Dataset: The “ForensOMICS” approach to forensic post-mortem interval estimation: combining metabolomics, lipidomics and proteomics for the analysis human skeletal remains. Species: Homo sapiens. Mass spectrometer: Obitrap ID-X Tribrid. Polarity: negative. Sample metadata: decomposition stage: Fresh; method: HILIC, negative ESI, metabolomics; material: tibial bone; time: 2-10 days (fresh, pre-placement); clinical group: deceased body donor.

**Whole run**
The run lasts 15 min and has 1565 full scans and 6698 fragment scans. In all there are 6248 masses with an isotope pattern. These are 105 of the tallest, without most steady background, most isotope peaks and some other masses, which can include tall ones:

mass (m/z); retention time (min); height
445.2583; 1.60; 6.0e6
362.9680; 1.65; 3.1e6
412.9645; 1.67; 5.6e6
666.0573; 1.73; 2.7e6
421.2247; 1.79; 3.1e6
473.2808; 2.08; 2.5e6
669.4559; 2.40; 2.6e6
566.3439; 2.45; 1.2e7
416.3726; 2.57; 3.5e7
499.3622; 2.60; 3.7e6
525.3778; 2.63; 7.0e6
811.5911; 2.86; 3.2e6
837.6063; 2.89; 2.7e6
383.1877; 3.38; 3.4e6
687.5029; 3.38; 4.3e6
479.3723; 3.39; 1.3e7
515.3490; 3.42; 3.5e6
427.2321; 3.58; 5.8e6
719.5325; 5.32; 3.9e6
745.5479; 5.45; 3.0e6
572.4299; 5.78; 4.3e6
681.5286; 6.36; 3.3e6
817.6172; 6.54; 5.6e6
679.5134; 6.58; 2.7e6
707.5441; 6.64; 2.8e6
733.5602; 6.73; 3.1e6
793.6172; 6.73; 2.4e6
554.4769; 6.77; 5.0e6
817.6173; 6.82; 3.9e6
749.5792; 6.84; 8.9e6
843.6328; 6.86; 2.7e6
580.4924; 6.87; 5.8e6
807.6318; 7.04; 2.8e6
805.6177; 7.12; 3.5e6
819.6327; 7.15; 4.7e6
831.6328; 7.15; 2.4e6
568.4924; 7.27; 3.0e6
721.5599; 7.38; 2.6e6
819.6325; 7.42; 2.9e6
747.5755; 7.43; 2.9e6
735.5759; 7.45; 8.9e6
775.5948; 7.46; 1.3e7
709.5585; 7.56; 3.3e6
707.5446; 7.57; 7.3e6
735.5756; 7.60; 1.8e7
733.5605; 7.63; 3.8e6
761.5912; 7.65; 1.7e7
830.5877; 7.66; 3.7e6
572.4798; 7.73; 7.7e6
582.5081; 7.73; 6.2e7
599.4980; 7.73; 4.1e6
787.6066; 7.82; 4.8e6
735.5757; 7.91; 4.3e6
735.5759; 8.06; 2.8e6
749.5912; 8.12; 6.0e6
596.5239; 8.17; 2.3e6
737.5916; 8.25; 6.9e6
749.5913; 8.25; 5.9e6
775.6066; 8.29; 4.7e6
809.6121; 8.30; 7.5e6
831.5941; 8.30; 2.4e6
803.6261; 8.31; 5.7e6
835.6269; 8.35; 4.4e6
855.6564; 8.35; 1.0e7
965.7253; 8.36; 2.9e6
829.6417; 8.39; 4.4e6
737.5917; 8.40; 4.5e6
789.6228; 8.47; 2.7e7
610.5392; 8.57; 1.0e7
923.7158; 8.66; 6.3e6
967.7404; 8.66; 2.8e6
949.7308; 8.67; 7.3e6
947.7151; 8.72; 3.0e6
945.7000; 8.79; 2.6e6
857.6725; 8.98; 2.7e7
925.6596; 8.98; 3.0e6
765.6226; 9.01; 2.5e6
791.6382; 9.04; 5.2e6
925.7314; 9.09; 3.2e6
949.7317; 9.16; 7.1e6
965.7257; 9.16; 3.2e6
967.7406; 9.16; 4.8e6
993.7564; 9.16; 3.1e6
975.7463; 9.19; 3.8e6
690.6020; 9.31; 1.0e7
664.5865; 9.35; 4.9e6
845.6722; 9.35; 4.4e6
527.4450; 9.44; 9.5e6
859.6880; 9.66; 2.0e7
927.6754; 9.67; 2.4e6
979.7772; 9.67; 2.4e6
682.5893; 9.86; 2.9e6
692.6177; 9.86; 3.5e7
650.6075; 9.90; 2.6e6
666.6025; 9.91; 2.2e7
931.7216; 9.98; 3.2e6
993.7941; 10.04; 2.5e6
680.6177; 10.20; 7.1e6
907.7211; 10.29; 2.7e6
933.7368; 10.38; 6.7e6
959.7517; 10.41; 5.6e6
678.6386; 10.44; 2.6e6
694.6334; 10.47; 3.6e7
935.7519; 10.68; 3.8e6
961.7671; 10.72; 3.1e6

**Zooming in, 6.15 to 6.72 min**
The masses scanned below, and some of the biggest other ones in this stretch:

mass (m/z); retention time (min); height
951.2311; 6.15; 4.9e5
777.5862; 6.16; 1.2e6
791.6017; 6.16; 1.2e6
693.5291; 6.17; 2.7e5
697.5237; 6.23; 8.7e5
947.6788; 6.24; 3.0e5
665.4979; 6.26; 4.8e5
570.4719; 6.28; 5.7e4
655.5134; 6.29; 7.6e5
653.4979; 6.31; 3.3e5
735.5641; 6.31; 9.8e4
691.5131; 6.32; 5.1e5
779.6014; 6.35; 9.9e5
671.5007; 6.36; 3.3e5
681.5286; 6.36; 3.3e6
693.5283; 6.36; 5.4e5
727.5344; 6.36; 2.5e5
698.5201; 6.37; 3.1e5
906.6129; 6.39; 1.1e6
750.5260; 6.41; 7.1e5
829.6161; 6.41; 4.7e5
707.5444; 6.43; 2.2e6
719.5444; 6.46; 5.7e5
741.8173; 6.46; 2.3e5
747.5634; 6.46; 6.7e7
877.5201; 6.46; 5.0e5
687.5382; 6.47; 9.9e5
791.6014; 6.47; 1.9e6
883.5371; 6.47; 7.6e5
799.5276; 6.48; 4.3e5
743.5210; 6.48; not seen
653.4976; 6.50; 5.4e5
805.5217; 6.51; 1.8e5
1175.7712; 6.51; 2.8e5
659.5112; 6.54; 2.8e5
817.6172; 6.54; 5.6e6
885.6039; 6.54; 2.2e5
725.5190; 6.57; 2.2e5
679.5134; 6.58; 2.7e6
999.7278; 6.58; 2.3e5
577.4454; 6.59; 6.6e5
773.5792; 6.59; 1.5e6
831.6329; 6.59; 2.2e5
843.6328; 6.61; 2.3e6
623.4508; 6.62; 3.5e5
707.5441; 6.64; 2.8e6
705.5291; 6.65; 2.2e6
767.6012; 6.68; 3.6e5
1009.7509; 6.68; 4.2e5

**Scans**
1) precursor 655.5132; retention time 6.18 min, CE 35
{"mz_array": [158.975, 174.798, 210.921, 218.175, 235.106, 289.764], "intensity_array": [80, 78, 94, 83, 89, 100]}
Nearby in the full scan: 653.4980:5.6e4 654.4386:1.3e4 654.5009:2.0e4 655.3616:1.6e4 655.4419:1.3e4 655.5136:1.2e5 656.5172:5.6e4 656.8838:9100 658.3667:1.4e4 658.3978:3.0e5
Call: Reads as inorganic or metal-containing ion. Estimated probability 0.65.

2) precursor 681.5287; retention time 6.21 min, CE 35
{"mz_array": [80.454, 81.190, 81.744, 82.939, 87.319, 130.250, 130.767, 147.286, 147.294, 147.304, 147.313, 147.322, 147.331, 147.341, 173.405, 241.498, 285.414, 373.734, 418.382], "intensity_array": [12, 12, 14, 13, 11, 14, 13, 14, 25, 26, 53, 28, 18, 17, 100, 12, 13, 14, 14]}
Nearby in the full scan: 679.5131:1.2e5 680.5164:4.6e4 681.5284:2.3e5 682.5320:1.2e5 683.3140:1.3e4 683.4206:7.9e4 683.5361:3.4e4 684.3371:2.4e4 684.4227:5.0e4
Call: The ion is C40H73O8-. This scan alone may not settle the call. Some main peaks are unassigned, so the spectrum may be mixed.

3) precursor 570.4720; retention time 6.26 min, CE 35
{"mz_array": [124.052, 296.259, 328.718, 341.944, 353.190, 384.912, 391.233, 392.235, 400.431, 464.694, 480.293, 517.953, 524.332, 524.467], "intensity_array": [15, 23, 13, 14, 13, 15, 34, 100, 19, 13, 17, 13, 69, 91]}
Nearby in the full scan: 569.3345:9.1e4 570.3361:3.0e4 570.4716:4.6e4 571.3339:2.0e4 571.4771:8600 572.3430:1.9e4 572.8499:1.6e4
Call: Tentative composition C33H64NO6-. This scan alone may not settle the call. Some main peaks are unassigned, so the spectrum may be mixed.

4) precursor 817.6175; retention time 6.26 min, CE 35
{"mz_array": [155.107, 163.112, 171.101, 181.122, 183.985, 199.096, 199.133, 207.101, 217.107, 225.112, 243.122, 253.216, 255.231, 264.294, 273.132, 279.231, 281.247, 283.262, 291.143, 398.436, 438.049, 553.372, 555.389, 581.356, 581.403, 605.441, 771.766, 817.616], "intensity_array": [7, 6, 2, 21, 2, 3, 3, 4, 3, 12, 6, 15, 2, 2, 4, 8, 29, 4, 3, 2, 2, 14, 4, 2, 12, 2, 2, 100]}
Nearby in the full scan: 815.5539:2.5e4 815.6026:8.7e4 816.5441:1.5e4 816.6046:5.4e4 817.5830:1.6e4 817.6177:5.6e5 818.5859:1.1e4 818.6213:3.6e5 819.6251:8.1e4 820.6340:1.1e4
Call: Tentative composition C49H85O9-.
Assigned peaks: 155.107 C9H15O2-; 163.112 C11H15O-; 171.101 C9H15O3-; 181.122 C11H17O2-; 199.096 C10H15O4-; 199.133 C11H19O3-; 207.101 C12H15O3-; 217.107 C10H17O5-; 225.112 C12H17O4-; 243.122 C12H19O5-; 253.216 C16H29O2-; 255.231 C16H31O2-; 273.132 C13H21O6-; 279.231 C18H31O2-; 281.247 C18H33O2-; 283.262 C18H35O2-; 291.143 C13H23O7-; 553.372 C31H53O8-; 555.389 C31H55O8-; 581.403 C33H57O8-; 817.616 precursor

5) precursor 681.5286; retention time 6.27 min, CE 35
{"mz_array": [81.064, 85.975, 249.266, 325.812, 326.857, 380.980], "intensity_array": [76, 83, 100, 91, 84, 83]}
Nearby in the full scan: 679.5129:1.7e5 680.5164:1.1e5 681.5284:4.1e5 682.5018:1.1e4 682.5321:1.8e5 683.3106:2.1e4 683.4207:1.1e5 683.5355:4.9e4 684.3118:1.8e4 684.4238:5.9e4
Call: Reads as inorganic or metal-containing ion. Estimated probability 0.65.

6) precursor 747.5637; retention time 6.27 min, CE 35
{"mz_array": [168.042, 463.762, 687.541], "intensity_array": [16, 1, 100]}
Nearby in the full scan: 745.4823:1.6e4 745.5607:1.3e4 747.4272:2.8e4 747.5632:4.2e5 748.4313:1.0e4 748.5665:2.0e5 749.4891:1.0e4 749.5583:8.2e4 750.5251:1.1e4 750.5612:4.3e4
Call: Likely the lipid PE-Cer 36:1;O2 (C38H77N2O6P, [M+CH3COO]-). Estimated probability 0.72.
Assigned peaks: 168.042 C4H11NO4P-; 687.541 C38H76N2O6P- (loss of C2H4O2)

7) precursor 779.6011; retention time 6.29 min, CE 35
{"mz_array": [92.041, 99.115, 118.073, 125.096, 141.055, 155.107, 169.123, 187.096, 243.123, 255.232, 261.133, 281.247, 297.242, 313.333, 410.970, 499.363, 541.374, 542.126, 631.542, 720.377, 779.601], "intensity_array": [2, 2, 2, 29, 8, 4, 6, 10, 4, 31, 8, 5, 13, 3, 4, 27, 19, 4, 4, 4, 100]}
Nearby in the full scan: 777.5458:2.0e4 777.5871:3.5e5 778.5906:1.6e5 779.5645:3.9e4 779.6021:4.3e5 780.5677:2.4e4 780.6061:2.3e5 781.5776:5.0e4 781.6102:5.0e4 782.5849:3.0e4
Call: Likely formula C46H84O9 ([M-H]-, ion C46H83O9-). Estimated probability 0.95.
Assigned peaks: 125.096 C8H13O-; 141.055 C7H9O3-; 155.107 C9H15O2-; 169.123 C10H17O2-; 187.096 C9H15O4-; 243.123 C12H19O5-; 255.232 C16H31O2-; 261.133 C12H21O6-; 281.247 C18H33O2-; 297.242 C18H33O3-; 631.542 C44H71O2-; 779.601 precursor

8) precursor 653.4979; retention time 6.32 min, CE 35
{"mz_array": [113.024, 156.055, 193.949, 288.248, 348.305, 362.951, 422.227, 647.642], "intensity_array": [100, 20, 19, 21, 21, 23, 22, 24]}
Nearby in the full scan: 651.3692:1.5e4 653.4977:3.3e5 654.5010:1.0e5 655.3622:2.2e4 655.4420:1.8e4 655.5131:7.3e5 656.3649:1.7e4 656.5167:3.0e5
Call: Tentative composition C38H69O8-.

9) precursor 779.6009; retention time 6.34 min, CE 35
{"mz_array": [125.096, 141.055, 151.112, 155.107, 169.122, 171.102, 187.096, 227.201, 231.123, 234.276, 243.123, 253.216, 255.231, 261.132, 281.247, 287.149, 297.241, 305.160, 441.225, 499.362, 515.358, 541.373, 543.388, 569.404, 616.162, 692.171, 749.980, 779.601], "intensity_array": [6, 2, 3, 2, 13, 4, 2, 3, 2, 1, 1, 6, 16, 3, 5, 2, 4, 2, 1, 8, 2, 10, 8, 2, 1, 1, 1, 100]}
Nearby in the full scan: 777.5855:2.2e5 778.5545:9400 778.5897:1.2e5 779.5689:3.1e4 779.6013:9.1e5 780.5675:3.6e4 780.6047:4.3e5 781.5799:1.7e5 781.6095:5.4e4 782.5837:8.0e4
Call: Tentative composition C46H83O9-.
Assigned peaks: 125.096 C8H13O-; 141.055 C7H9O3-; 151.112 C10H15O-; 155.107 C9H15O2-; 169.122 C10H17O2-; 171.102 C9H15O3-; 187.096 C9H15O4-; 227.201 C14H27O2-; 231.123 C11H19O5-; 243.123 C12H19O5-; 253.216 C16H29O2-; 255.231 C16H31O2-; 261.132 C12H21O6-; 281.247 C18H33O2-; 287.149 C14H23O6-; 297.241 C18H33O3-; 499.362 C28H51O7-; 541.373 C30H53O8-; 543.388 C30H55O8-; 569.404 C32H57O8-; 779.601 precursor

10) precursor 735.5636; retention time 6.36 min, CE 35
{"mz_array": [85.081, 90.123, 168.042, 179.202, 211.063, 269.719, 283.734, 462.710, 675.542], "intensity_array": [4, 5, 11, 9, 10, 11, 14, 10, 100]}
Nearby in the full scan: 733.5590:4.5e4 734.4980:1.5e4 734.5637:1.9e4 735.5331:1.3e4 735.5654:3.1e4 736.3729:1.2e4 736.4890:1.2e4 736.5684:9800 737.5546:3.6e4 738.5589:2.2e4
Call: sphingomyelin; SM 33:0;O2; C38H79N2O6P; [M+HCOO]-.
Assigned peaks: 168.042 C4H11NO4P-; 675.542 C37H76N2O6P- (loss of C2H4O2)

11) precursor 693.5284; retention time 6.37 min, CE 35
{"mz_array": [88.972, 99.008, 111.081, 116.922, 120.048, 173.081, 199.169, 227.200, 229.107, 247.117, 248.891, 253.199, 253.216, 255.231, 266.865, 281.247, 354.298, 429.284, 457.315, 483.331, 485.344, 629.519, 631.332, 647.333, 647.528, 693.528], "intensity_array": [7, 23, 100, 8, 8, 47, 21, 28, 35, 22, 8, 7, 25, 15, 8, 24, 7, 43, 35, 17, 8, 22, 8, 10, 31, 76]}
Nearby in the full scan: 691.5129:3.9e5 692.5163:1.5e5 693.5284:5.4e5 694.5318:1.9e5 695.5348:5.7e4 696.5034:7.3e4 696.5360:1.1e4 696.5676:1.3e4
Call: Tentative composition C41H73O8-.
Assigned peaks: 99.008 C4H3O3-; 111.081 C7H11O-; 173.081 C8H13O4-; 199.169 C12H23O2-; 227.200 C14H27O2-; 229.107 C11H17O5-; 247.117 C11H19O6-; 253.216 C16H29O2-; 255.231 C16H31O2-; 281.247 C18H33O2-; 429.284 C23H41O7-; 457.315 C25H45O7-; 483.331 C27H47O7-; 693.528 precursor

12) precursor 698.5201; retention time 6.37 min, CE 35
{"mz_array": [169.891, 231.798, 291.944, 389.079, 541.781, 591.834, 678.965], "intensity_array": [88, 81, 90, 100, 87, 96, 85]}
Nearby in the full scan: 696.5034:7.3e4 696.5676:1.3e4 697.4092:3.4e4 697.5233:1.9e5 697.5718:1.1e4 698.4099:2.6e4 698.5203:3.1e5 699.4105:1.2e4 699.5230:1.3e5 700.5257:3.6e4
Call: Reads as inorganic or metal-containing ion. Estimated probability 0.65.

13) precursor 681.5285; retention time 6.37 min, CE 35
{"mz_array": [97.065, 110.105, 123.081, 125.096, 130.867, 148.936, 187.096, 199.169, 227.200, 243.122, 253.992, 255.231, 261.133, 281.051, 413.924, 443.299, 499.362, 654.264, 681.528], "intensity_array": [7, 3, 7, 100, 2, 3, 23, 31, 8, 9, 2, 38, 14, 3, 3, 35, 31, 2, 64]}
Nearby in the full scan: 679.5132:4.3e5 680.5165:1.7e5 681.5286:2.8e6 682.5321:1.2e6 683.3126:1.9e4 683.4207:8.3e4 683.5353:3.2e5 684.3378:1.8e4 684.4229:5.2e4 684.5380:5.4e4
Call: The ion is C40H73O8-. Estimated probability 1.00.
Assigned peaks: 97.065 C6H9O-; 123.081 C8H11O-; 125.096 C8H13O-; 187.096 C9H15O4-; 199.169 C12H23O2-; 227.200 C14H27O2-; 243.122 C12H19O5-; 255.231 C16H31O2-; 261.133 C12H21O6-; 443.299 C24H43O7-; 499.362 C28H51O7-; 681.528 precursor

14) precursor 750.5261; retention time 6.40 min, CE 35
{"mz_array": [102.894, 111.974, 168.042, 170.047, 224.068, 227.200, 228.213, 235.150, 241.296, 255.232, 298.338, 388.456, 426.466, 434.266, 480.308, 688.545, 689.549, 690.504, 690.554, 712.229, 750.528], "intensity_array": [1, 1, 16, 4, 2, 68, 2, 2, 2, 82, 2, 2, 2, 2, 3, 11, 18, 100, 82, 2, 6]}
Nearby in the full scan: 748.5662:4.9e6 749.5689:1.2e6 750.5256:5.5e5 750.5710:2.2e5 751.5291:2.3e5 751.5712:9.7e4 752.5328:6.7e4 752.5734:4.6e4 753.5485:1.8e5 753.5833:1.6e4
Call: [M+HCOO]- of PC 14:0_16:0, C38H76NO8P (rule-based lipid annotation).
Assigned peaks: 168.042 C4H11NO4P-; 227.200 C14H27O2-; 255.232 C16H31O2-; 690.504 C37H73NO8P- (loss of C2H4O2); 750.528 precursor

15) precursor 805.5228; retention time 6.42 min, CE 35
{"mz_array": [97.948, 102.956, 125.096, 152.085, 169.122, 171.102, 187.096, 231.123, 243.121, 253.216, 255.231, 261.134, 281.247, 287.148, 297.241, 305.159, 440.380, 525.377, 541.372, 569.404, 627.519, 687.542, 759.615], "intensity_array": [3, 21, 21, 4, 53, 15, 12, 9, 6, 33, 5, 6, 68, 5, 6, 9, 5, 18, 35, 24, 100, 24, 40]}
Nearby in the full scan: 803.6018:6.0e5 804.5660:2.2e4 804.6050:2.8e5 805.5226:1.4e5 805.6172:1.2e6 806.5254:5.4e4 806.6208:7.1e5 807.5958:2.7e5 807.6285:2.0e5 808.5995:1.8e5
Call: Not annotated. The spectrum may be mixed.

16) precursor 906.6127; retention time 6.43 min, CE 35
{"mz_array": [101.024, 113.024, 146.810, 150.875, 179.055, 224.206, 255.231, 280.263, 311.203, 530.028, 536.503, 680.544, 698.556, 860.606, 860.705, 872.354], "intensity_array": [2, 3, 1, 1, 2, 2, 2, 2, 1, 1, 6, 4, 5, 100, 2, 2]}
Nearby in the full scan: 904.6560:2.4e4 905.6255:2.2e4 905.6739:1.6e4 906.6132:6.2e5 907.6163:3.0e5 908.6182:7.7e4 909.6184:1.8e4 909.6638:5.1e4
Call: The ion is C47H88NO15-. Estimated probability 0.99. Class: Sphingolipids.
Assigned peaks: 536.503 C34H66NO3-; 698.556 C40H76NO8-; 860.606 C46H86NO13- (loss of CH2O2)

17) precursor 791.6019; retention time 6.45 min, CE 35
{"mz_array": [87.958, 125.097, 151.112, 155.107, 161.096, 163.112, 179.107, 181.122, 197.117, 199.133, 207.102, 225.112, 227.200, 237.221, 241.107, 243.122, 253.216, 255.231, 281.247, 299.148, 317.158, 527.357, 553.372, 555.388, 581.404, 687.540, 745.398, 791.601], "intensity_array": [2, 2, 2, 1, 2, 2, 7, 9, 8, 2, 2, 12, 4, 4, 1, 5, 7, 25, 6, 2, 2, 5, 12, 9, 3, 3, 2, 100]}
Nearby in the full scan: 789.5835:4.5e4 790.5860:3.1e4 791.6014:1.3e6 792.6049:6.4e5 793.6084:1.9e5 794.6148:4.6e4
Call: Tentative composition C47H83O9-. Estimated probability 0.67.
Assigned peaks: 125.097 C8H13O-; 151.112 C10H15O-; 155.107 C9H15O2-; 161.096 C11H13O-; 163.112 C11H15O-; 179.107 C11H15O2-; 181.122 C11H17O2-; 197.117 C11H17O3-; 199.133 C11H19O3-; 207.102 C12H15O3-; 225.112 C12H17O4-; 227.200 C14H27O2-; 237.221 C16H29O-; 241.107 C12H17O5-; 243.122 C12H19O5-; 253.216 C16H29O2-; 255.231 C16H31O2-; 281.247 C18H33O2-; 299.148 C15H23O6-; 317.158 C15H25O7-; 527.357 C29H51O8-; 553.372 C31H53O8-; 555.388 C31H55O8-; 581.404 C33H57O8-; 791.601 precursor

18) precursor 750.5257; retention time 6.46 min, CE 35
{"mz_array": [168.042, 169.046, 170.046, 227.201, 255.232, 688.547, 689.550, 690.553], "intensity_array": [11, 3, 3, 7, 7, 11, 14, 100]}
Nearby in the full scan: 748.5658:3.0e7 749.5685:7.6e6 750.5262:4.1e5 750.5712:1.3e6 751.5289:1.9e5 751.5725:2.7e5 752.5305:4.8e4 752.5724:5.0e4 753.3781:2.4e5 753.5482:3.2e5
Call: The ion is C39H77NO10P-. This scan alone may not settle the call. The spectrum may be mixed.

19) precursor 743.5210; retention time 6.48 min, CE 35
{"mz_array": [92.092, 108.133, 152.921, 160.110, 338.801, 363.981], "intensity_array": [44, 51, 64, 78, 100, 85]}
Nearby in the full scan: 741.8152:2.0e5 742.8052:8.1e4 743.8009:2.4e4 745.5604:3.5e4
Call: The ion is C42H76ClO8-. This ion alone may not settle the call. Some main peaks are unassigned, so the spectrum may be mixed.

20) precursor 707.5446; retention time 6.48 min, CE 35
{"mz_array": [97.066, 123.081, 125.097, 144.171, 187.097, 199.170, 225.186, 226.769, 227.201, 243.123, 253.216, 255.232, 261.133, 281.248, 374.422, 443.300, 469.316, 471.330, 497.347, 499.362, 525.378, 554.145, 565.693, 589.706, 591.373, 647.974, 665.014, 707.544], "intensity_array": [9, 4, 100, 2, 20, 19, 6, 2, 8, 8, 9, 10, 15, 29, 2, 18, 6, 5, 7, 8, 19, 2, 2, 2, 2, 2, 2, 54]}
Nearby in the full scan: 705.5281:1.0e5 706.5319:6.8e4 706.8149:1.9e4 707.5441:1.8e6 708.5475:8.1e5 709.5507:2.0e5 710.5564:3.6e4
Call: The ion is C42H75O8-. Estimated probability 0.95. Class: Glycerolipids.
Assigned peaks: 97.066 C6H9O-; 125.097 C8H13O-; 187.097 C9H15O4-; 199.170 C12H23O2-; 225.186 C14H25O2-; 227.201 C14H27O2-; 243.123 C12H19O5-; 253.216 C16H29O2-; 255.232 C16H31O2-; 261.133 C12H21O6-; 281.248 C18H33O2-; 443.300 C24H43O7-; 471.330 C26H47O7-; 497.347 C28H49O7-; 499.362 C28H51O7-; 525.378 C30H53O7-; 707.544 precursor

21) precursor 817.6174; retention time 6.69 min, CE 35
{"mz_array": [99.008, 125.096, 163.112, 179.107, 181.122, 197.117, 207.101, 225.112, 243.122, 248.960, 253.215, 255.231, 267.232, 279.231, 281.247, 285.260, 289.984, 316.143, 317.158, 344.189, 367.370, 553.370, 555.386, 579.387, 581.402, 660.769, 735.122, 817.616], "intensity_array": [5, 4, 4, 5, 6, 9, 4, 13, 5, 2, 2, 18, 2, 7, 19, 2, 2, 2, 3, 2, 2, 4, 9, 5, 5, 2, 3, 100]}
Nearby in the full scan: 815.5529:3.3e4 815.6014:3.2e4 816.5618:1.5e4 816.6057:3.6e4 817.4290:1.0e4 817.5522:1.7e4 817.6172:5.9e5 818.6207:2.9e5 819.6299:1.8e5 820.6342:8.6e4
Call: Likely formula C49H86O9 ([M-H]-, ion C49H85O9-). Estimated probability 0.86.
Assigned peaks: 99.008 C4H3O3-; 125.096 C8H13O-; 163.112 C11H15O-; 179.107 C11H15O2-; 181.122 C11H17O2-; 197.117 C11H17O3-; 207.101 C12H15O3-; 225.112 C12H17O4-; 243.122 C12H19O5-; 255.231 C16H31O2-; 267.232 C17H31O2-; 279.231 C18H31O2-; 281.247 C18H33O2-; 317.158 C15H25O7-; 553.370 C31H53O8-; 555.386 C31H55O8-; 579.387 C33H55O8-; 581.402 C33H57O8-; 817.616 precursor

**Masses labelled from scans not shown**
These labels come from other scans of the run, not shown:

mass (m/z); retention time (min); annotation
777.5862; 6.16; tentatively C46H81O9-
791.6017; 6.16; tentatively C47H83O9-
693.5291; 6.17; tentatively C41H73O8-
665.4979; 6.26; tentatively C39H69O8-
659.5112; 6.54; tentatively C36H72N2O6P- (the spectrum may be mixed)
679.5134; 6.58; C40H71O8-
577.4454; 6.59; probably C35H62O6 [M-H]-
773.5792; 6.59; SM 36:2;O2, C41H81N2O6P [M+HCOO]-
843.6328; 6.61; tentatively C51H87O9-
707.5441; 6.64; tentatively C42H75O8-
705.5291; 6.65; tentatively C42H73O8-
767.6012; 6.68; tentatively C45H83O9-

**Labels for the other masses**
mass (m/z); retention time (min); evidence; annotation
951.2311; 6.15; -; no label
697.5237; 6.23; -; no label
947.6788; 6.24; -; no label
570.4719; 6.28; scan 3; tentatively C33H64NO6- (the spectrum may be mixed)
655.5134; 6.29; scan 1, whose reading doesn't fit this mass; no label
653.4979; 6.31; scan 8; tentatively C38H69O8-
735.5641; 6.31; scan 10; SM 33:0;O2, C38H79N2O6P [M+HCOO]-
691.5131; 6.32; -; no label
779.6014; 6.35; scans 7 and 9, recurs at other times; probably C46H84O9 [M-H]- (perhaps background, or a peak's tail)
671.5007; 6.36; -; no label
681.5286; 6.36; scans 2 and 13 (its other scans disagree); probably C40H73O8- (the spectrum may be mixed)
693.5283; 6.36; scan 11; tentatively C41H73O8-
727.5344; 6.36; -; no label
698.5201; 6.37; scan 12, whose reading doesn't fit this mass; no label
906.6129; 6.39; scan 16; C47H88NO15-
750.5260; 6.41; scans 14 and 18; PC 14:0_16:0, C38H76NO8P [M+HCOO]-
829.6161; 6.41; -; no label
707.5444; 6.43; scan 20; C42H75O8-
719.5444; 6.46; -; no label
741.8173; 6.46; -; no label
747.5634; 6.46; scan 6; likely PE-Cer 36:1;O2, C38H77N2O6P [M+CH3COO]-
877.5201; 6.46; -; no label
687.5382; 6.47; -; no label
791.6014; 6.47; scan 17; tentatively C47H83O9-
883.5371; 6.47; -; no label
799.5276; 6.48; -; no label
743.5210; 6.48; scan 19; probably C42H76ClO8- (the spectrum may be mixed) (not in the survey scan, so doubtful)
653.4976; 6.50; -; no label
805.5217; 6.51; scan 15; no label
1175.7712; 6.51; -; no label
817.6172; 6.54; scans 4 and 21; probably C49H86O9 [M-H]-
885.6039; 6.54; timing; probably [M-H+HCOONa]- of the molecule that gives 817.6172 (C49H86O9)
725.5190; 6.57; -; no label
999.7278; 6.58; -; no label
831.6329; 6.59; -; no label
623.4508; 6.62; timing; probably [M+HCOO]- of the molecule that gives 577.4454 (C35H62O6)
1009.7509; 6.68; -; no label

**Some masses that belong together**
- At 6.54 min, 2 masses probably come from one molecule, C49H86O9: 817.6172 [M-H]- and 885.6039 [M-H+HCOONa]-.
- At 6.59 min, 2 masses probably come from one molecule, C35H62O6: 577.4454 [M-H]- and 623.4508 [M+HCOO]-.